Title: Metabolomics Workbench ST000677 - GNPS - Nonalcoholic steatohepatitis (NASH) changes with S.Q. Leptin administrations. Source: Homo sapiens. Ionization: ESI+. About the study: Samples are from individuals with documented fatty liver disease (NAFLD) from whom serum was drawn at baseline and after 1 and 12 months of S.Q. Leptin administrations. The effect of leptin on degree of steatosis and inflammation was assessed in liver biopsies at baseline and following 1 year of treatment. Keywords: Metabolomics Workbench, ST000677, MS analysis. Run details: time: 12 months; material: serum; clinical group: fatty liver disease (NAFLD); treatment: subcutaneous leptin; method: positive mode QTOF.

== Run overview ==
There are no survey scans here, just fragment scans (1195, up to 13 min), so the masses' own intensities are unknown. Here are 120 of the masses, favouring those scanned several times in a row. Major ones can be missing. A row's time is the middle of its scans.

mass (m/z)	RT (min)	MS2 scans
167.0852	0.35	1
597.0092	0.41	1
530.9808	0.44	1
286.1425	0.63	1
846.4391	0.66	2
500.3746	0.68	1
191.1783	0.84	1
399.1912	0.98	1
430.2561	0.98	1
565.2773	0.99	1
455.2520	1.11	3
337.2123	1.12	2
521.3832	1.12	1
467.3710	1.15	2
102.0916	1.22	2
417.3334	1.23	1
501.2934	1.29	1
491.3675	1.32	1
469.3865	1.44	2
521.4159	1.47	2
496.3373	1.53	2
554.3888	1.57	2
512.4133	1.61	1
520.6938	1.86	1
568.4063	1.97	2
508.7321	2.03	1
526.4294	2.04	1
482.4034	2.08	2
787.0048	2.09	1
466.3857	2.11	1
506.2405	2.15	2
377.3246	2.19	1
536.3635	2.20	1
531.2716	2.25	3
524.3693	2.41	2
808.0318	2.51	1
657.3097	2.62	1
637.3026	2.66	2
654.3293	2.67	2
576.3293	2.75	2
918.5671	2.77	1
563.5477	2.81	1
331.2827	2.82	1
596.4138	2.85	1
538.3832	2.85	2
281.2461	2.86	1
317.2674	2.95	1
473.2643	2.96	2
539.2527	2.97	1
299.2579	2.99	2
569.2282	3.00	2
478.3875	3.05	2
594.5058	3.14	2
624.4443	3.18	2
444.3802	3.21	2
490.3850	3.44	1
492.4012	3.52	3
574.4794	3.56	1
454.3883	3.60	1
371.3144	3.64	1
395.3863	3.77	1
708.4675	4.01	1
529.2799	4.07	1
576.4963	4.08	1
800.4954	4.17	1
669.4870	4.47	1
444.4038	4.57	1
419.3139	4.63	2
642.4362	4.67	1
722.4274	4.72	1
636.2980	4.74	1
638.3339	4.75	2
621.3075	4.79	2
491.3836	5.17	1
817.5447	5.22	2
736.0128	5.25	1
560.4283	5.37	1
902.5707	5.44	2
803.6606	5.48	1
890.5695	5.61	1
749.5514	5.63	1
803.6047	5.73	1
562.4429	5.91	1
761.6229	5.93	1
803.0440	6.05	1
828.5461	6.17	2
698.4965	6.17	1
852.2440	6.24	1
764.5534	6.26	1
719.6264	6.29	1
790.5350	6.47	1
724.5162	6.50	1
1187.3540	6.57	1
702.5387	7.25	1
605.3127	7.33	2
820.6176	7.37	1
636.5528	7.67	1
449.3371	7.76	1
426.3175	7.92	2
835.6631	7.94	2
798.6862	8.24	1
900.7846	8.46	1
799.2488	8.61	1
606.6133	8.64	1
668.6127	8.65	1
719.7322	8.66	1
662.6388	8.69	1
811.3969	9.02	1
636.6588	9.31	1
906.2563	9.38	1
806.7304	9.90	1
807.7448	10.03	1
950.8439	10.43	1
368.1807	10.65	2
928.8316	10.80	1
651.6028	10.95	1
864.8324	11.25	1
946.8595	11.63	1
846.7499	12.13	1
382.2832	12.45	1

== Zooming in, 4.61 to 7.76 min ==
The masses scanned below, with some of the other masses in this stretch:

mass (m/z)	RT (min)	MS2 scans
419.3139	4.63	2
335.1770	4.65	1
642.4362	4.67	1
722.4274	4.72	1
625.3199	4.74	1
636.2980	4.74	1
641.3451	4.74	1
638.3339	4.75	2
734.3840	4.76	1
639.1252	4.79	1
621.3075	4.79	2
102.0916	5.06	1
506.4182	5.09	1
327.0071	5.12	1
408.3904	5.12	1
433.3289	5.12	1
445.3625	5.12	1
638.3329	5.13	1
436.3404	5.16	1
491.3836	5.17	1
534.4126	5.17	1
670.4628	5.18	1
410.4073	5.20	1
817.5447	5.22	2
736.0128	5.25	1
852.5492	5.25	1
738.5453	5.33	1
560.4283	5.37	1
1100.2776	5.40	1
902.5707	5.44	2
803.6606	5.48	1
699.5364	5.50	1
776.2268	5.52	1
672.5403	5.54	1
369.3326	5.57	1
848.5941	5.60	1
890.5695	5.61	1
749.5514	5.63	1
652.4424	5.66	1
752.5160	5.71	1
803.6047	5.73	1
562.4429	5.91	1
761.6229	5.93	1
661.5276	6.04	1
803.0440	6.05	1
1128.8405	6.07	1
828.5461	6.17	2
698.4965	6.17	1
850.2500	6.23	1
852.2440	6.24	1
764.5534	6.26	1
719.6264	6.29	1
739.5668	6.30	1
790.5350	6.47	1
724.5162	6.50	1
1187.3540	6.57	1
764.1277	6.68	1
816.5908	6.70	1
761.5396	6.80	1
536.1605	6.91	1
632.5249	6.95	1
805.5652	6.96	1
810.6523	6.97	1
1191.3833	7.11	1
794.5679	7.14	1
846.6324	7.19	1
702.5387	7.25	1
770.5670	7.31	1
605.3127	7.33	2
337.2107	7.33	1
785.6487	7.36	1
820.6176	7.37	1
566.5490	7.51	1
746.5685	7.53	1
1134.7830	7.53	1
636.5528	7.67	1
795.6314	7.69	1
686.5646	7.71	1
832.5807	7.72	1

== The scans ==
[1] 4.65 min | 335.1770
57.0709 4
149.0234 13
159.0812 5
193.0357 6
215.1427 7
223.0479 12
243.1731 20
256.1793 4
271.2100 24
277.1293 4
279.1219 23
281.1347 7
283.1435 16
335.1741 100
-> Low-mass fragments fit 57.0709 C4H9+.

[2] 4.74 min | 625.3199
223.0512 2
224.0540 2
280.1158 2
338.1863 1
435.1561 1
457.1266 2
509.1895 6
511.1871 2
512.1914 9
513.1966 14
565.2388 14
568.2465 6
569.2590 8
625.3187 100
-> Precursor loses C4H8 to 569.2590.

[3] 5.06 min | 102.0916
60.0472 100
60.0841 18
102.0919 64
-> Ion formula probably C5H12NO+.

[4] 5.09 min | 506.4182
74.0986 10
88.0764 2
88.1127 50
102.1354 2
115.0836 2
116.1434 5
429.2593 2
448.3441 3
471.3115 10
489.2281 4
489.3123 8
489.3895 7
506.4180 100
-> Formula candidates: C31H56NO4+, score 0.72. Assuming C31H56NO4+: fragment formulas: 489.3895 C31H53O4+, 448.3441 C27H46NO4+.

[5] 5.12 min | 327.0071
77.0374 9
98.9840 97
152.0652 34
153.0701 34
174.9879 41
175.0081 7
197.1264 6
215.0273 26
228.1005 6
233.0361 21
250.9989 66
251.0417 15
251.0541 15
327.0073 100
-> Ion formula probably C9H19Cl3O4P+. This spectrum alone may not be enough to confirm it.

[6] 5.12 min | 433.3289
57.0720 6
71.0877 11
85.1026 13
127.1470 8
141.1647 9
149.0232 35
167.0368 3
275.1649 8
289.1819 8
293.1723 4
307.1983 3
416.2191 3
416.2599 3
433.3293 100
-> Ion formula probably C27H45O4+. This spectrum alone may not be enough to confirm it.
Annotated peaks:
127.1470 = C9H19+
141.1647 = C10H21+
149.0232 = C8H5O3+
275.1649 = C17H23O3+
293.1723 = C17H25O4+
433.3293 = C27H45O4+ (precursor)

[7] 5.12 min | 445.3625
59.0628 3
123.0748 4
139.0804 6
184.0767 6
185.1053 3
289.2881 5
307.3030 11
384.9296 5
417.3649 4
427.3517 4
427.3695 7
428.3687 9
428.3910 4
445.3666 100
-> Precursor loses H2O to 427.3517.

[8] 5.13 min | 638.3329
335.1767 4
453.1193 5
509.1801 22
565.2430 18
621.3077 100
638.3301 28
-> Ion formula probably C33H54NO7P2+.
Structure candidates for C33H50O7P2 [M+NH4]+, most likely first:
CC(C)(C)c1ccc(OP2OCC3(CO2)COP(=O)(Oc2ccc(C(C)(C)C)cc2C(C)(C)C)OC3)c(C(C)(C)C)c1 (39%)
none of these (61%)
Annotated peaks:
453.1193 = C21H27O7P2+
565.2430 = C29H43O7P2+
621.3077 = C33H51O7P2+
638.3301 = C33H54NO7P2+ (precursor)

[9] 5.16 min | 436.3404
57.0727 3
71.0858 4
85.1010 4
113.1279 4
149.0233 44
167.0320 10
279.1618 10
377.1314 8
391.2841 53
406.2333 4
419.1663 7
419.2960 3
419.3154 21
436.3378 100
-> [M+NH4]+ of C26H42O4; probably Diisononyl phthalate, CC(C)CCCCCCOC(=O)c1ccccc1C(=O)OCCCCCCC(C)C or a near isomer. This scan alone may not settle the call.
Annotated peaks:
71.0858 = C5H11+
85.1010 = C6H13+
149.0233 = C8H5O3+
391.2841 = C24H39O4+
419.3154 = C26H43O4+
436.3378 = C26H46NO4+ (precursor)

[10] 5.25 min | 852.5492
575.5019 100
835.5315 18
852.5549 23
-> Likely formula C43H79O13P ([M+NH4]+, ion C43H83NO13P+). Class: Glycerophospholipids. This scan alone may not settle the call.
Annotated peaks:
575.5019 = C37H67O4+
835.5315 = C43H80O13P+
852.5549 = C43H83NO13P+ (precursor)

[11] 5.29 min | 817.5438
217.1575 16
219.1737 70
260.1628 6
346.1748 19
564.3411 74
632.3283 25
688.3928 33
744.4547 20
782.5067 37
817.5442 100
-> Likely formula C48H69N3O7 ([M+NH4]+, ion C48H73N4O7+).
Structure candidates for C48H69N3O7 [M+NH4]+, most likely first:
CC(C)(C)c1cc(Cn2c(=O)n(Cc3cc(C(C)(C)C)c(O)c(C(C)(C)C)c3)c(=O)n(C(O)c3cc(C(C)(C)C)c(O)c(C(C)(C)C)c3)c2=O)cc(C(C)(C)C)c1O (in silico) (12%)
CC(C)(C)c1cc(Cn2c(=O)n(Cc3cc(C(C)(C)C)c(O)c(C(C)(C)C)c3)c(=O)n(Cc3cc(C(C)(C)C)c(O)c(C(C)(C)CO)c3)c2=O)cc(C(C)(C)C)c1O (in silico) (4%)
none of these (84%)
Annotated peaks:
217.1575 = C15H21O+
219.1737 = C15H23O+
346.1748 = C18H24N3O4+
564.3411 = C33H46N3O5+
632.3283 = C36H46N3O7+
688.3928 = C40H54N3O7+
744.4547 = C44H62N3O7+
782.5067 = C48H68N3O6+
817.5442 = C48H73N4O7+ (precursor)

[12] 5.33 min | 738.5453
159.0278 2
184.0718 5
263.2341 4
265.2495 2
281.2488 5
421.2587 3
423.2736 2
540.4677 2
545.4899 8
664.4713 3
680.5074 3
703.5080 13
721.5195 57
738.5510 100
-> Ion formula probably C42H76NO9+.
Annotated peaks:
281.2488 = C18H33O2+
421.2587 = C24H37O6+
545.4899 = C36H65O3+
680.5074 = C39H70NO8+
703.5080 = C42H71O8+
721.5195 = C42H73O9+
738.5510 = C42H76NO9+ (precursor)

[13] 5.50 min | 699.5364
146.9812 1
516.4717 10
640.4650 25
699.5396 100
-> Likely formula C37H77N2O6P ([M+Na]+, ion C37H77N2NaO6P+).
Annotated peaks:
640.4650 = C34H68NNaO6P+
699.5396 = C37H77N2NaO6P+ (precursor)

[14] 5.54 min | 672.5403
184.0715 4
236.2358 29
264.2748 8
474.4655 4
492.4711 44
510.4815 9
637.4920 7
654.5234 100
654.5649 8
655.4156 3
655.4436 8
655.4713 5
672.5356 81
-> Composition C38H74NO8+; not identified further.

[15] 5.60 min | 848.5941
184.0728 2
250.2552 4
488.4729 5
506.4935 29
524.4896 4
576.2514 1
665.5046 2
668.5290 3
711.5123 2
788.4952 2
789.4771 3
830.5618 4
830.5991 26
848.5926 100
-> Precursor loses C6H12O6 to 668.5290, C12H20O10 to 524.4896.

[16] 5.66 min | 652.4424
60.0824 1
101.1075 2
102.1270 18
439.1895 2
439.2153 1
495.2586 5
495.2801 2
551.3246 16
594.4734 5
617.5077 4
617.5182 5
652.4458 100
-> Low-mass fragments fit 102.1270 C6H16N+, 101.1075 C5H13N2+. Formula candidates: C33H66NO9S+, score 0.15.

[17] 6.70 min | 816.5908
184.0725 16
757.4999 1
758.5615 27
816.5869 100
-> [M+H]+ of PC O-40:8, C48H82NO7P (rule-based lipid annotation).
Annotated peaks:
184.0725 = C5H15NO4P+
758.5615 = C46H79O6P+•
816.5869 = C48H83NO7P+ (precursor)

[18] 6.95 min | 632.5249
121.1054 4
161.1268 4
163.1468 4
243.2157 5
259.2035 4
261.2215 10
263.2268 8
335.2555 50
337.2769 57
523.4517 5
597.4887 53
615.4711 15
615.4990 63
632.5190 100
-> Composition C39H70NO5+; not identified further. Class: Glycerolipids.
Annotated peaks:
163.1468 = C12H19+
259.2035 = C18H27O+
261.2215 = C18H29O+
335.2555 = C21H35O3+
337.2769 = C24H35N+•
523.4517 = C36H59O2+
597.4887 = C39H65O4+
615.4990 = C39H67O5+
632.5190 = C39H70NO5+ (precursor)

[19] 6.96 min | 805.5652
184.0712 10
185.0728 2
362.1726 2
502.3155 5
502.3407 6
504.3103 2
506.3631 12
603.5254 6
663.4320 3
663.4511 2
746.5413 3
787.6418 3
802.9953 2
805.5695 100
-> Tentatively the lipid PS 36:2 (C42H78NO10P, [M+NH4]+).
Annotated peaks:
504.3103 = C25H47NO7P+
506.3631 = C26H53NO6P+
663.4320 = C33H64N2O9P+
805.5695 = C42H82N2O10P+ (precursor)

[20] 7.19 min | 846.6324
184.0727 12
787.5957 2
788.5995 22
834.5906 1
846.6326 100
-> Lipid: PC O-42:7 (C50H88NO7P, [M+H]+).
Annotated peaks:
184.0727 = C5H15NO4P+
787.5957 = C48H84O6P+
788.5995 = C47H83NO6P+
846.6326 = C50H89NO7P+ (precursor)

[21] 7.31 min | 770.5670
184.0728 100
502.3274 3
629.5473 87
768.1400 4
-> Composition C43H81NO8P+; not identified further.
Annotated peaks:
184.0728 = C5H15NO4P+
629.5473 = C41H73O4+

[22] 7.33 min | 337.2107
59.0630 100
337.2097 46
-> Ion formula probably C18H29N2O4+. Some main peaks are unassigned, so the spectrum may be mixed.

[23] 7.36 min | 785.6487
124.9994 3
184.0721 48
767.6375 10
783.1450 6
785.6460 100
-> sphingomyelin; SM 40:2;O2; C45H89N2O6P; [M+H]+. Sum composition; the individual chains are not resolved.
Annotated peaks:
124.9994 = C2H6O4P+
184.0721 = C5H15NO4P+
767.6375 = C45H88N2O5P+
785.6460 = C45H90N2O6P+ (precursor)

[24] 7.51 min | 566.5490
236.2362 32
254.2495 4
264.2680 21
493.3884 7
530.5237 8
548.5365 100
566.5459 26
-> Likely formula C36H71NO3 ([M+H]+, ion C36H72NO3+).
Annotated peaks:
236.2362 = C16H30N+
264.2680 = C18H34N+
548.5365 = C36H70NO2+
566.5459 = C36H72NO3+ (precursor)

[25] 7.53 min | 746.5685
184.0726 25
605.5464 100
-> Ion formula probably C41H81NO8P+. Class: Glycerophospholipids.
Annotated peaks:
184.0726 = C5H15NO4P+
605.5464 = C39H73O4+

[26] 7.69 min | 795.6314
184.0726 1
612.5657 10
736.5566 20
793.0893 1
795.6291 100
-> Likely formula C44H89N2O6P ([M+Na]+, ion C44H89N2NaO6P+).
Annotated peaks:
736.5566 = C41H80NNaO6P+
795.6291 = C44H89N2NaO6P+ (precursor)

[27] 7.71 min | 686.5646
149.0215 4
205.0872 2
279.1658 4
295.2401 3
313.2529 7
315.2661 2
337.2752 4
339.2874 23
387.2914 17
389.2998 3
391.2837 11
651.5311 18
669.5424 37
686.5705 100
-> Likely formula C43H72O5 ([M+NH4]+, ion C43H76NO5+). Class: Glycerolipids.
Annotated peaks:
295.2401 = C22H31+
313.2529 = C22H33O+
315.2661 = C22H35O+
339.2874 = C21H39O3+
387.2914 = C25H39O3+
391.2837 = C24H39O4+
651.5311 = C43H71O4+
669.5424 = C43H73O5+
686.5705 = C43H76NO5+ (precursor)

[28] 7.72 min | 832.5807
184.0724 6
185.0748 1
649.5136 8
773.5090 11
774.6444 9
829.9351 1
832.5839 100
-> Likely formula C46H84NO8P ([M+Na]+, ion C46H84NNaO8P+).
Annotated peaks:
773.5090 = C43H75NaO8P+
832.5839 = C46H84NNaO8P+ (precursor)

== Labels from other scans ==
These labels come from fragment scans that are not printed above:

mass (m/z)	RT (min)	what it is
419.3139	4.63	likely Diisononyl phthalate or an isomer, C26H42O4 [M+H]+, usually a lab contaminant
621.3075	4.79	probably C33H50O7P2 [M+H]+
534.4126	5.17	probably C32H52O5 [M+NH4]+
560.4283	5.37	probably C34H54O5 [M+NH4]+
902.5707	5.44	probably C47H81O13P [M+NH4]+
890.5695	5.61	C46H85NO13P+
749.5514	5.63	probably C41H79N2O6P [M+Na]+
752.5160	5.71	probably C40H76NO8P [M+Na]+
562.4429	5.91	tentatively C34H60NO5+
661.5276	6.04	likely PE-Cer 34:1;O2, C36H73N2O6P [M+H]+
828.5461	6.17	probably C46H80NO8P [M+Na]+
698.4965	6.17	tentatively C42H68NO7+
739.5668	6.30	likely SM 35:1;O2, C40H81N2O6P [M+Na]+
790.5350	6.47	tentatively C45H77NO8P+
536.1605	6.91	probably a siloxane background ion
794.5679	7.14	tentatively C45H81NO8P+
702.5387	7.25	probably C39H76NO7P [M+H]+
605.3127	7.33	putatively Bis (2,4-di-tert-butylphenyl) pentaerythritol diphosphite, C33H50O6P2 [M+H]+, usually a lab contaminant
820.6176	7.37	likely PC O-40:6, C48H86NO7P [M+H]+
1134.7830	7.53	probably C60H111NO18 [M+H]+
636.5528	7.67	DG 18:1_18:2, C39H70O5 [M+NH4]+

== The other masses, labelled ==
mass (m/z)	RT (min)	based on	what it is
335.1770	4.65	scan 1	not assigned
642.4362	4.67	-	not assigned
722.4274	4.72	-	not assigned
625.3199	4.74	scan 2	not assigned
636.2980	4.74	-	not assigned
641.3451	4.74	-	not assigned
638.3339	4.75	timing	probably [M+NH4]+ of the molecule that gives 621.3075 (C33H50O7P2)
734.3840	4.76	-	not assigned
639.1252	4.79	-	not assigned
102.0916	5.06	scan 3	tentatively C5H12NO+
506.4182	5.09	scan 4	not assigned
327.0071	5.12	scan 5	tentatively C9H19Cl3O4P+
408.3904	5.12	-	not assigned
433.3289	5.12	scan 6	tentatively C27H45O4+
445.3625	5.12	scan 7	not assigned
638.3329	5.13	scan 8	tentatively C33H54NO7P2+
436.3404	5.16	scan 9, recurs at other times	likely Diisononyl phthalate or an isomer, C26H42O4 [M+NH4]+, usually a lab contaminant (perhaps background, or a peak's tail)
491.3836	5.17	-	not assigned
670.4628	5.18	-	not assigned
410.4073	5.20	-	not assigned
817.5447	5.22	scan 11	probably C48H69N3O7 [M+NH4]+
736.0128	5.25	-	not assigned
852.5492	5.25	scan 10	probably C43H79O13P [M+NH4]+
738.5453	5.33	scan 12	tentatively C42H76NO9+
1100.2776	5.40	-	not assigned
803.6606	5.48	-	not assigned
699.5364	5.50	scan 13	probably C37H77N2O6P [M+Na]+
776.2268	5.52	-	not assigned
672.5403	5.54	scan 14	probably C38H74NO8+
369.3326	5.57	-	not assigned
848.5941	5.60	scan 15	not assigned
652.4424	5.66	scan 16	not assigned
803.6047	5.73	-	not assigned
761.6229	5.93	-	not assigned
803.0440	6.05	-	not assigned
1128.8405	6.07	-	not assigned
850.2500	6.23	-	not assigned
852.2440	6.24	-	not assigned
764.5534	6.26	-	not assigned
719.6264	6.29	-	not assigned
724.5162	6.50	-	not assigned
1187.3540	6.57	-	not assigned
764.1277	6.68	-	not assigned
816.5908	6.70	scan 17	PC O-40:8, C48H82NO7P [M+H]+
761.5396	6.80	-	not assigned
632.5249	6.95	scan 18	C39H70NO5+
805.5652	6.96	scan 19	tentatively PS 36:2, C42H78NO10P [M+NH4]+
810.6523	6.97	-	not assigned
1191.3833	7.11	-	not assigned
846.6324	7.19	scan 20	PC O-42:7, C50H88NO7P [M+H]+
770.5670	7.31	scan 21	C43H81NO8P+
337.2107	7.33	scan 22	tentatively C18H29N2O4+ (the spectrum may be mixed)
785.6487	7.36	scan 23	SM 40:2;O2, C45H89N2O6P [M+H]+
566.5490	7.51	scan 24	probably C36H71NO3 [M+H]+
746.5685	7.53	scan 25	tentatively C41H81NO8P+
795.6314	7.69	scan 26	probably C44H89N2O6P [M+Na]+
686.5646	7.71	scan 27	probably C43H72O5 [M+NH4]+
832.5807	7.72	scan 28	probably C46H84NO8P [M+Na]+

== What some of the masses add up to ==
- At 4.79 min, 2 masses probably come from one molecule, C33H50O7P2: 621.3075 [M+H]+ and 638.3339 [M+NH4]+.